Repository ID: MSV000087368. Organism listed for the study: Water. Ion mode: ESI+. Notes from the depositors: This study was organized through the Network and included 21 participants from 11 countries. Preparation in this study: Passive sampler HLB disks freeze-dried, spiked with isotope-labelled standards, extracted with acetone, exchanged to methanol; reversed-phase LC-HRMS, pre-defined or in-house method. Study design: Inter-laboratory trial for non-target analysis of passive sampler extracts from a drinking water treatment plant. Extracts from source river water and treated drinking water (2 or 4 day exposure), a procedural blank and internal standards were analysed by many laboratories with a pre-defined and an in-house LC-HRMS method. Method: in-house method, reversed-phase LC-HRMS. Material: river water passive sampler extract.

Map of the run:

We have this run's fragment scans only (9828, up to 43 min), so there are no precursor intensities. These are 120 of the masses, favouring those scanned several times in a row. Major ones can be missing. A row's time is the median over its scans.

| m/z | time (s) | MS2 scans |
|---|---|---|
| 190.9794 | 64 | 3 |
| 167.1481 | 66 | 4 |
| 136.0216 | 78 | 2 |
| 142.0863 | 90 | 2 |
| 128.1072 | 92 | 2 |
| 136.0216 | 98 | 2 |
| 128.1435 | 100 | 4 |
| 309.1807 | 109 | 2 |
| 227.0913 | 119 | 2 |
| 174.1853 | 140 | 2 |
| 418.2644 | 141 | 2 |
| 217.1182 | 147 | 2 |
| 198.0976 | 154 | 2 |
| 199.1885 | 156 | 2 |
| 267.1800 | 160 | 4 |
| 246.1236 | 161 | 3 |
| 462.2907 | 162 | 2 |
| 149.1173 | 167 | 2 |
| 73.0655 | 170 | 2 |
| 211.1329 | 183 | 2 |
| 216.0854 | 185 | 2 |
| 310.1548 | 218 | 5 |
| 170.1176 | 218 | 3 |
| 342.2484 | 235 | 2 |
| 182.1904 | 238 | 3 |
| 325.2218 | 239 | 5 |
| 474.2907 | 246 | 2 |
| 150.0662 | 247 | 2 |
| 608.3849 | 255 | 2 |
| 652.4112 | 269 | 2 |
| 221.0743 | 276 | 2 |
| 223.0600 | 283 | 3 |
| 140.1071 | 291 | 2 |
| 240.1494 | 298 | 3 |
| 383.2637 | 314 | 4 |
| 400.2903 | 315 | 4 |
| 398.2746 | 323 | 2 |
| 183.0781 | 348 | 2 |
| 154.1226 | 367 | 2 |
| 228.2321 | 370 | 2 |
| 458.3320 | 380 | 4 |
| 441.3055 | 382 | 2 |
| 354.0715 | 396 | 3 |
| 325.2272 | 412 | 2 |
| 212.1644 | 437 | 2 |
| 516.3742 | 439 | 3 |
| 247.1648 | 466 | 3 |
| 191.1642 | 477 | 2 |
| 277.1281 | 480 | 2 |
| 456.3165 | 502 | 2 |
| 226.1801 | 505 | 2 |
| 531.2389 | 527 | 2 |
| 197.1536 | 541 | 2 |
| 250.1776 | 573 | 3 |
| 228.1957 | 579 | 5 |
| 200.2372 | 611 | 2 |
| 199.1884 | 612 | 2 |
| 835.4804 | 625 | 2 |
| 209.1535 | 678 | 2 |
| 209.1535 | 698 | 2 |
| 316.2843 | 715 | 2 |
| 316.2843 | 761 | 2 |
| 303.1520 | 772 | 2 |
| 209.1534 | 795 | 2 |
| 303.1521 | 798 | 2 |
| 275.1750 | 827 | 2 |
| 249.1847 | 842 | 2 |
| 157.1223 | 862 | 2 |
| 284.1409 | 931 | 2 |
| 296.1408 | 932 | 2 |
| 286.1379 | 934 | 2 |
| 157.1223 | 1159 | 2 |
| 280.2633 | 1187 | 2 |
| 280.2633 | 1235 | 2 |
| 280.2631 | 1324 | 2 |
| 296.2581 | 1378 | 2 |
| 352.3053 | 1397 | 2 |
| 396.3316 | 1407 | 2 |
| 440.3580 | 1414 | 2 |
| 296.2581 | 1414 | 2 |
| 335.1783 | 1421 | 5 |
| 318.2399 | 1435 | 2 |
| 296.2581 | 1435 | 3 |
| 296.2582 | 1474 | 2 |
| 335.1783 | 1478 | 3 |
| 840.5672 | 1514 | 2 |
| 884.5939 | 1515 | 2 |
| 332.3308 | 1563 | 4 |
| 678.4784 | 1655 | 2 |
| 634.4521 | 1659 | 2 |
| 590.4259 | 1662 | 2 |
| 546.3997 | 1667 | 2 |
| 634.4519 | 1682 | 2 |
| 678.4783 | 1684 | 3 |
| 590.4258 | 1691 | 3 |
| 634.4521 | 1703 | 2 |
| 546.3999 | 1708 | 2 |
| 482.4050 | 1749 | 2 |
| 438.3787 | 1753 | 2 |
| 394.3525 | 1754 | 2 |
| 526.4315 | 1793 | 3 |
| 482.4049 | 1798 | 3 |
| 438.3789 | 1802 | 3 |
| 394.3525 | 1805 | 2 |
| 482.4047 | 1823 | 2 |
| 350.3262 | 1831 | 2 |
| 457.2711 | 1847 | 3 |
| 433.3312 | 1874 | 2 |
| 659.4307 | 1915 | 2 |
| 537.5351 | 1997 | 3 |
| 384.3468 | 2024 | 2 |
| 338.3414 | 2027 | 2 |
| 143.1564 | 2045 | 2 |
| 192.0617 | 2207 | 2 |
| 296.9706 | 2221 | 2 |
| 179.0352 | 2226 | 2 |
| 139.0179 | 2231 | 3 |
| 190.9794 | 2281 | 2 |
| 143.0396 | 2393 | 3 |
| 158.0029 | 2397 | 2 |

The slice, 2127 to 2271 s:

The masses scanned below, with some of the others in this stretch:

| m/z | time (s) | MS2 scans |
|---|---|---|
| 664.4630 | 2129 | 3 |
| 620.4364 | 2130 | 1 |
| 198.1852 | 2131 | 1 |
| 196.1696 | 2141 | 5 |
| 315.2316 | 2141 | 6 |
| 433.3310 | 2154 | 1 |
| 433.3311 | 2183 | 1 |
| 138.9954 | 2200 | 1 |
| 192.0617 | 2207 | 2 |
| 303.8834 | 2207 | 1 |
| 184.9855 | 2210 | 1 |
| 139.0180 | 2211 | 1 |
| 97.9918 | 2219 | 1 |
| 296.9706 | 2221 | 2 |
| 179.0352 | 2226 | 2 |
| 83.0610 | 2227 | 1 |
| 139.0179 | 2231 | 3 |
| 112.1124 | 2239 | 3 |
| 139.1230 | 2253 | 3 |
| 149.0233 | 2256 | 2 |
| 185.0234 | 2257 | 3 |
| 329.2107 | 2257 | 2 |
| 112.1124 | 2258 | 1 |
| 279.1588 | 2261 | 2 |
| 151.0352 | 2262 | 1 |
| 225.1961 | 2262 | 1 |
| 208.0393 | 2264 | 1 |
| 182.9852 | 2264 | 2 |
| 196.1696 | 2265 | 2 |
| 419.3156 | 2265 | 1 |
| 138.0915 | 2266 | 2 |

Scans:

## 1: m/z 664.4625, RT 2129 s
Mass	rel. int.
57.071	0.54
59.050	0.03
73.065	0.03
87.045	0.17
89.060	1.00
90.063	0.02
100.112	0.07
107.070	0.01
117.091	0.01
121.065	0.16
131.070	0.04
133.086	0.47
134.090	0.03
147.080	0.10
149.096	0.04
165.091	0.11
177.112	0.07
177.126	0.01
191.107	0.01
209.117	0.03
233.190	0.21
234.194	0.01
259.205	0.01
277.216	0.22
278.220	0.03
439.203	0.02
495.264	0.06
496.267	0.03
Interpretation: Likely formula C34H62O11 ([M+NH4]+, ion C34H66NO11+).
Peaks: 57.071 C4H9+; 87.045 C4H7O2+; 89.060 C4H9O2+; 121.065 C8H9O+; 131.070 C6H11O3+; 133.086 C6H13O3+; 147.080 C10H11O+; 165.091 C10H13O2+; 177.112 C8H17O4+; 233.190 C16H25O+; 277.216 C18H29O2+
Ranked candidates for C34H62O11 [M+NH4]+: Oxtoxynol-10, CC(C)(C)CC(C)(C)c1ccc(OCCOCCOCCOCCOCCOCCOCCOCCOCCOCCO)cc1 0.48; CCCCCCCCc1ccc(OCCOCCOCCOCCOCCOCCOCCOCCOCCOCCO)cc1 0.10; something else 0.42

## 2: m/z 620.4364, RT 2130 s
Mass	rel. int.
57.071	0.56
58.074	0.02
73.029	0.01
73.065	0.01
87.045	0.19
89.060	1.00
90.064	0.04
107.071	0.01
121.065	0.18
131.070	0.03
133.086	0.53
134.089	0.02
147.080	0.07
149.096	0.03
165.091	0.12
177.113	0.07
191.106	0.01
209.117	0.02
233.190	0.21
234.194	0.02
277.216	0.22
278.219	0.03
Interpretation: Likely formula C32H58O10 ([M+NH4]+, ion C32H62NO10+).
Peaks: 57.071 C4H9+; 87.045 C4H7O2+; 89.060 C4H9O2+; 121.065 C8H9O+; 133.086 C6H13O3+; 147.080 C10H11O+; 165.091 C10H13O2+; 177.113 C8H17O4+; 233.190 C16H25O+; 277.216 C18H29O2+
Ranked candidates for C32H58O10 [M+NH4]+: Igepal CA, CC(C)(C)CC(C)(C)c1ccc(OCCOCCOCCOCCOCCOCCOCCOCCOCCO)cc1 0.48; CCCCCCCCc1ccc(OCCOCCOCCOCCOCCOCCOCCOCCOCCO)cc1 0.10; something else 0.42

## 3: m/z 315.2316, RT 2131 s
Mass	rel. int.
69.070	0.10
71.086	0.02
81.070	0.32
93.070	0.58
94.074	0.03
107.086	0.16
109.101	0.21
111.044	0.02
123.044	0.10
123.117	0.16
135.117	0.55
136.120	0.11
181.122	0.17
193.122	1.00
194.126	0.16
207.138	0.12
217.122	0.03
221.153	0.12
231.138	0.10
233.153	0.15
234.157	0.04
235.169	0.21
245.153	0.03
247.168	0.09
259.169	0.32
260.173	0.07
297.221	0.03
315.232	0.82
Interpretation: Likely formula C21H30O2 ([M+H]+, ion C21H31O2+).
Peaks: 69.070 C5H9+; 81.070 C6H9+; 93.070 C7H9+; 107.086 C8H11+; 109.101 C8H13+; 123.044 C7H7O2+; 123.117 C9H15+; 135.117 C10H15+; 181.122 C11H17O2+; 193.122 C12H17O2+; 207.138 C13H19O2+; 221.153 C14H21O2+; 231.138 C15H19O2+; 233.153 C15H21O2+; 235.169 C15H23O2+; 247.168 C16H23O2+; 259.169 C17H23O2+; 315.232 precursor
Ranked candidates for C21H30O2 [M+H]+: delta9-Tetrahydrocannabinol, CCCCCc1cc(O)c2c(c1)OC(C)(C)C1CCC(C)=CC21 0.21; Cannabidiol, C=C(C)C1CCC(C)=CC1c1c(O)cc(CCCCC)cc1O 0.19; Isotetrahydrocannabinol, C=C(C)C1CCC2(C)CC1c1c(O)cc(CCCCC)cc1O2 0.04; C=C(C)C1CCC=C(C)C1c1c(O)cc(CCCCC)cc1O 0.04; CC=CC1CCC(C)=CC1c1c(O)cc(CCCCC)cc1O 0.04; something else 0.48

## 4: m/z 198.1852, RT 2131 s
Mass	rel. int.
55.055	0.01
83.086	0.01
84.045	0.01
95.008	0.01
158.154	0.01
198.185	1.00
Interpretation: Likely formula C12H23NO ([M+H]+, ion C12H24NO+).
Peaks: 55.055 C4H7+; 83.086 C6H11+; 84.045 C4H6NO+; 158.154 C9H20NO+; 198.185 precursor

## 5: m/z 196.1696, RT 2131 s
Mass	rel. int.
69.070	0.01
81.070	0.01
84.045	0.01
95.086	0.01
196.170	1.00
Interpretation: Likely formula C12H21NO ([M+H]+, ion C12H22NO+).
Peaks: 69.070 C5H9+; 81.070 C6H9+; 84.045 C4H6NO+; 95.086 C7H11+; 196.170 precursor
Ranked candidates for C12H21NO [M+H]+: Cornifronin A, CCCCC(C)C=C(C)C=CC(N)=O 0.10; 1-azacyclotridec-3-en-2-one, O=C1C=CCCCCCCCCCN1 0.04; something else 0.86

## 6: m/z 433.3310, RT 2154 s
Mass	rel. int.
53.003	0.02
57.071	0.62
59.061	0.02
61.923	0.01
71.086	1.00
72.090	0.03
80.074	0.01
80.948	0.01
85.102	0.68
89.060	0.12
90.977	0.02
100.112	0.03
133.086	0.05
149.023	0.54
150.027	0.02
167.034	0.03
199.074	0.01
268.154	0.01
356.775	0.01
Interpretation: Likely formula C27H44O4 ([M+H]+, ion C27H45O4+).
Peaks: 57.071 C4H9+; 71.086 C5H11+; 85.102 C6H13+; 149.023 C8H5O3+
Ranked candidates for C27H44O4 [M+H]+: CC(C)CCCCCCCOC(=O)c1ccccc1C(=O)OCCCCCCC(C)C 0.14; 2-O-decyl 1-O-nonyl benzene-1,2-dicarboxylate, CCCCCCCCCCOC(=O)c1ccccc1C(=O)OCCCCCCCCC 0.09; something else 0.77

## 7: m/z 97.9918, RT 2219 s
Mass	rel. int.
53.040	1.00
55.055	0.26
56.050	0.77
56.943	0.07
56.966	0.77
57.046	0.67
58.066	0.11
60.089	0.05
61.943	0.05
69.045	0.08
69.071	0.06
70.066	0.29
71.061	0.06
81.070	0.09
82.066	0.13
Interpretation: No confident match or formula.

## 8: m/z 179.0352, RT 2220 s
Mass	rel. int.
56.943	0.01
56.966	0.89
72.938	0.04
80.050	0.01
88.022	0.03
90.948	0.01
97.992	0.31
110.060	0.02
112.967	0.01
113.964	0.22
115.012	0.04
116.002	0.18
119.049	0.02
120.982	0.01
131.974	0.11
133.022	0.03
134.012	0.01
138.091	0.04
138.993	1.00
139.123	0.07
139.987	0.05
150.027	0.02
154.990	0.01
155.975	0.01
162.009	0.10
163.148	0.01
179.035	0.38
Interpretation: Losses from the precursor: NH3 to 162.009.

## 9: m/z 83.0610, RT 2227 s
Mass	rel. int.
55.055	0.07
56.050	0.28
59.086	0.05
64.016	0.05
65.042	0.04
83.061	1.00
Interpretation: Losses from the precursor: HCN to 56.050.

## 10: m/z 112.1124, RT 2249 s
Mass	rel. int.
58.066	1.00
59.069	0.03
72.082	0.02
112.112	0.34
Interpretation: Ion formula probably C7H14N+. The call may need more than this one scan.
Peaks: 58.066 C3H8N+; 112.112 precursor
Ranked candidates for C7H14N [M]+: 1,1-dimethyl-3,6-dihydro-2H-pyridin-1-ium, C[N+]1(C)CC=CCC1 0.22; something else 0.78

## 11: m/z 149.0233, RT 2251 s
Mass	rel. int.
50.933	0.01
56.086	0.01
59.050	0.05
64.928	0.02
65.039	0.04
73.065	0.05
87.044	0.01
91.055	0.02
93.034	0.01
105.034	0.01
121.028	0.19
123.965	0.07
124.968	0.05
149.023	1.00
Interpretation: The ion is C8H5O3+.

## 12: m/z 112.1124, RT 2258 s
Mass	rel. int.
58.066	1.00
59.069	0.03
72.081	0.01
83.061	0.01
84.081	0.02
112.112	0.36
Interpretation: Ion formula probably C7H14N+. The call may need more than this one scan.
Peaks: 58.066 C3H8N+; 112.112 precursor
Ranked candidates for C7H14N [M]+: 1,1-dimethyl-3,6-dihydro-2H-pyridin-1-ium, C[N+]1(C)CC=CCC1 0.26; something else 0.74

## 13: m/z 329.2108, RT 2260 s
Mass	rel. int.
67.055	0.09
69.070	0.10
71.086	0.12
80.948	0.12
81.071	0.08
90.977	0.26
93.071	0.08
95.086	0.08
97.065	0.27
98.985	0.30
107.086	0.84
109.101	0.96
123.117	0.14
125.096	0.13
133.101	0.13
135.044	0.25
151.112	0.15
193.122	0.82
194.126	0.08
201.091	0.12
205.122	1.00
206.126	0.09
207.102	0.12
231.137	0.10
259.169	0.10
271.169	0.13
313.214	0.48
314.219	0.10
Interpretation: Likely formula C21H28O3 ([M+H]+, ion C21H29O3+).
Peaks: 67.055 C5H7+; 69.070 C5H9+; 71.086 C5H11+; 81.071 C6H9+; 93.071 C7H9+; 95.086 C7H11+; 97.065 C6H9O+; 107.086 C8H11+; 109.101 C8H13+; 123.117 C9H15+; 125.096 C8H13O+; 133.101 C10H13+; 135.044 C8H7O2+; 151.112 C10H15O+; 193.122 C12H17O2+; 201.091 C13H13O2+; 205.122 C13H17O2+; 207.102 C12H15O3+; 231.137 C15H19O2+; 259.169 C17H23O2+; 271.169 C18H23O2+

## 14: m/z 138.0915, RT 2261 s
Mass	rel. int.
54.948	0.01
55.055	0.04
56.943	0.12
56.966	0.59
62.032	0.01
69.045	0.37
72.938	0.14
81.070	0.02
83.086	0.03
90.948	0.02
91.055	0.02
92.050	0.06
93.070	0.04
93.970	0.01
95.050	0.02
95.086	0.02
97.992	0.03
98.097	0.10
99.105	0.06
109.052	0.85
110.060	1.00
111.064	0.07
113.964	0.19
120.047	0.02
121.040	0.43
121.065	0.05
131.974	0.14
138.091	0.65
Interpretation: Likely formula C8H11NO ([M+H]+, ion C8H12NO+).

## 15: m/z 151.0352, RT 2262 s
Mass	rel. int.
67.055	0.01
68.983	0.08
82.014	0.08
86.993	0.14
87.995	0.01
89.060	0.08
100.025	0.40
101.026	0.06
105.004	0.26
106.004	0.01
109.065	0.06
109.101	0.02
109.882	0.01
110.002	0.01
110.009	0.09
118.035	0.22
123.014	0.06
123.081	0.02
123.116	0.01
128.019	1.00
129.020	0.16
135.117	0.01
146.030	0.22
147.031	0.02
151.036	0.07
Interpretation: Probably not a sample metabolite as such: magnesium adduct ion, MgC5H7N2O2+.

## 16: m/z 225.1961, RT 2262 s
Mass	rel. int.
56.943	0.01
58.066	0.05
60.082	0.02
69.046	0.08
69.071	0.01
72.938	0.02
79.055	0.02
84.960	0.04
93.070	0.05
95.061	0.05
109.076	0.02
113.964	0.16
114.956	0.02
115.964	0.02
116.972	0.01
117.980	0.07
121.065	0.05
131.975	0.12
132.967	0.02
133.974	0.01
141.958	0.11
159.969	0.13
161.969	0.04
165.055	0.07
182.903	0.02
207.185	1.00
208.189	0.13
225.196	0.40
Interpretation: Likely formula C13H24N2O ([M+H]+, ion C13H25N2O+).
Peaks: 58.066 C3H8N+; 69.046 C3H5N2+; 93.070 C7H9+; 95.061 C5H7N2+; 121.065 C8H9O+; 207.185 C13H23N2+; 225.196 precursor
Ranked candidates for C13H24N2O [M+H]+: 1-(1H-imidazol-2-yl)decan-1-ol, CCCCCCCCCC(O)c1ncc[nH]1 0.24; 1-(1H-imidazol-2-yl)decan-2-ol, CCCCCCCCC(O)Cc1ncc[nH]1 0.10; CCCCCCCCCC(O)c1cnc[nH]1 (in silico) 0.03; something else 0.63

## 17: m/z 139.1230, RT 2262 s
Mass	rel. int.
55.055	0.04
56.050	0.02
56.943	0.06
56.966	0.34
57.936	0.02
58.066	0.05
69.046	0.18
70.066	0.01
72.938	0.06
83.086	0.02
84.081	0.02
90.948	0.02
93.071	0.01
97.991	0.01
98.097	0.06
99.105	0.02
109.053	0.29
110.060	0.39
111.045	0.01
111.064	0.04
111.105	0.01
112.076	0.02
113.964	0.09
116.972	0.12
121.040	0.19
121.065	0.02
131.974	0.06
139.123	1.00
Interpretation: Ion formula probably C8H15N2+. The call may need more than this one scan.

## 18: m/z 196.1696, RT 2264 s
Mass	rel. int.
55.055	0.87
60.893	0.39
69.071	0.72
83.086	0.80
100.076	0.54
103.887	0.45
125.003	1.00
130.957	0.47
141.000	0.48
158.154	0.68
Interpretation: The ion is C12H22NO+.
Peaks: 55.055 C4H7+; 69.071 C5H9+; 83.086 C6H11+; 100.076 C5H10NO+; 158.154 C9H20NO+

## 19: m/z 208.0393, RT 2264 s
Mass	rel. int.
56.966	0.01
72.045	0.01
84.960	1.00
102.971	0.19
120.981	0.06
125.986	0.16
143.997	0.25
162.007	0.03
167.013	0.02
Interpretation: Probably not a sample metabolite as such: calcium adduct ion, CaC7H10N3O2+.

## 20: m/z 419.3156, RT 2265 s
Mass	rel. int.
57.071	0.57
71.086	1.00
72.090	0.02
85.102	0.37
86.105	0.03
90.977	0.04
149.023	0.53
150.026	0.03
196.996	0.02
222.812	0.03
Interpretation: Likely formula C26H42O4 ([M+H]+, ion C26H43O4+).
Peaks: 57.071 C4H9+; 71.086 C5H11+; 85.102 C6H13+; 149.023 C8H5O3+

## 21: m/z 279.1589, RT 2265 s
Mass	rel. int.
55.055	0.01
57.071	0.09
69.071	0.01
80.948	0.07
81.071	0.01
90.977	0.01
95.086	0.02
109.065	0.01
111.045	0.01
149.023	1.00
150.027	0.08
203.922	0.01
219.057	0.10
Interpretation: [M+H]+ of C16H22O4; a weak lead is Dibutyl phthalate, CCCCOC(=O)c1ccccc1C(=O)OCCCC or something close to it. Likely class: Benzene and substituted derivatives. A better scan would help confirm this.
Peaks: 57.071 C4H9+; 149.023 C8H5O3+

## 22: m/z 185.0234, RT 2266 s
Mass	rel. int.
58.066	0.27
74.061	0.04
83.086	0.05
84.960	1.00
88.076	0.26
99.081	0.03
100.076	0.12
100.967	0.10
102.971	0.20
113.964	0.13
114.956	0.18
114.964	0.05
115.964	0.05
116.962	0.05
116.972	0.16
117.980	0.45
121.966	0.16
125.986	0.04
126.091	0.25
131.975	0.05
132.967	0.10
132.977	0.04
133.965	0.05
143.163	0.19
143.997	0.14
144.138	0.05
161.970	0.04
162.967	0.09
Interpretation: Unassigned.

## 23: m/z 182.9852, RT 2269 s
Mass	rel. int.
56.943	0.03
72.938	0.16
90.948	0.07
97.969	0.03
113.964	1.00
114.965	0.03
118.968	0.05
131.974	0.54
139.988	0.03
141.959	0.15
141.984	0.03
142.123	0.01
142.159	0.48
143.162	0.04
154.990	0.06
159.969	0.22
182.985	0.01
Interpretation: Reads as inorganic or metal-containing ion.

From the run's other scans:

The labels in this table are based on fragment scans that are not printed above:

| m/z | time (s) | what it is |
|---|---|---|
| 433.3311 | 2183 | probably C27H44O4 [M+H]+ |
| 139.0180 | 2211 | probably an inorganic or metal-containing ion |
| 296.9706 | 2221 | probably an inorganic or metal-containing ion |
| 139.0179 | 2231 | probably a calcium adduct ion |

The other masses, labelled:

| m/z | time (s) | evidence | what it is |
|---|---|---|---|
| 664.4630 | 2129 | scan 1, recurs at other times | probably C34H62O11 [M+NH4]+ (perhaps background, or a peak's tail) |
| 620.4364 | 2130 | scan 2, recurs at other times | probably C32H58O10 [M+NH4]+ (perhaps background, or a peak's tail) |
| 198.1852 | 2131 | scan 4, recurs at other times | probably C12H23NO [M+H]+ (perhaps background, or a peak's tail) |
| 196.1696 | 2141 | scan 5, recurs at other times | probably C12H21NO [M+H]+ (perhaps background, or a peak's tail) |
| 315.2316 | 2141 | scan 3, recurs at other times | probably C21H30O2 [M+H]+ (perhaps background, or a peak's tail) |
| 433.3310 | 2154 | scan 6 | probably C27H44O4 [M+H]+ |
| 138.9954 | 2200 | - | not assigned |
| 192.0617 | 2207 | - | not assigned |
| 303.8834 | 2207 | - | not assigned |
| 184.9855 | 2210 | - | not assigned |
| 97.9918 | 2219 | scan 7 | not assigned |
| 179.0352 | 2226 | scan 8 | not assigned |
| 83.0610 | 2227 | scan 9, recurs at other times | not assigned (perhaps background, or a peak's tail) |
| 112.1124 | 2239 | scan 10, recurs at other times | tentatively C7H14N+ (perhaps background, or a peak's tail) |
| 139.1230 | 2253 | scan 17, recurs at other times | tentatively C8H15N2+ (perhaps background, or a peak's tail) |
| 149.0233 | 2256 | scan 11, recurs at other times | probably C8H5O3+ (perhaps background, or a peak's tail) |
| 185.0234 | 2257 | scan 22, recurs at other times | not assigned (perhaps background, or a peak's tail) |
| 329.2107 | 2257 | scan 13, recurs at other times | probably C21H28O3 [M+H]+ (perhaps background, or a peak's tail) |
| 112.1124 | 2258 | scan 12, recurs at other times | tentatively C7H14N+ (perhaps background, or a peak's tail) |
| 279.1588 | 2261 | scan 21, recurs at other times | tentatively Dibutyl phthalate or an isomer, C16H22O4 [M+H]+, usually a lab contaminant (perhaps background, or a peak's tail) |
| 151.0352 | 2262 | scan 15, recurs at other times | probably a magnesium adduct ion (perhaps background, or a peak's tail) |
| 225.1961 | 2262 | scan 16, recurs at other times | probably C13H24N2O [M+H]+ (perhaps background, or a peak's tail) |
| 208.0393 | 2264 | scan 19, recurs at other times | probably a calcium adduct ion (perhaps background, or a peak's tail) |
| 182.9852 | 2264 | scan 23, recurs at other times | probably an inorganic or metal-containing ion (perhaps background, or a peak's tail) |
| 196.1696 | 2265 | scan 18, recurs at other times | C12H22NO+ (perhaps background, or a peak's tail) |
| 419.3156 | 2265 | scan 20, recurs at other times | probably C26H42O4 [M+H]+ (perhaps background, or a peak's tail) |
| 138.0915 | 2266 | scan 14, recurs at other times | probably C8H11NO [M+H]+ (perhaps background, or a peak's tail) |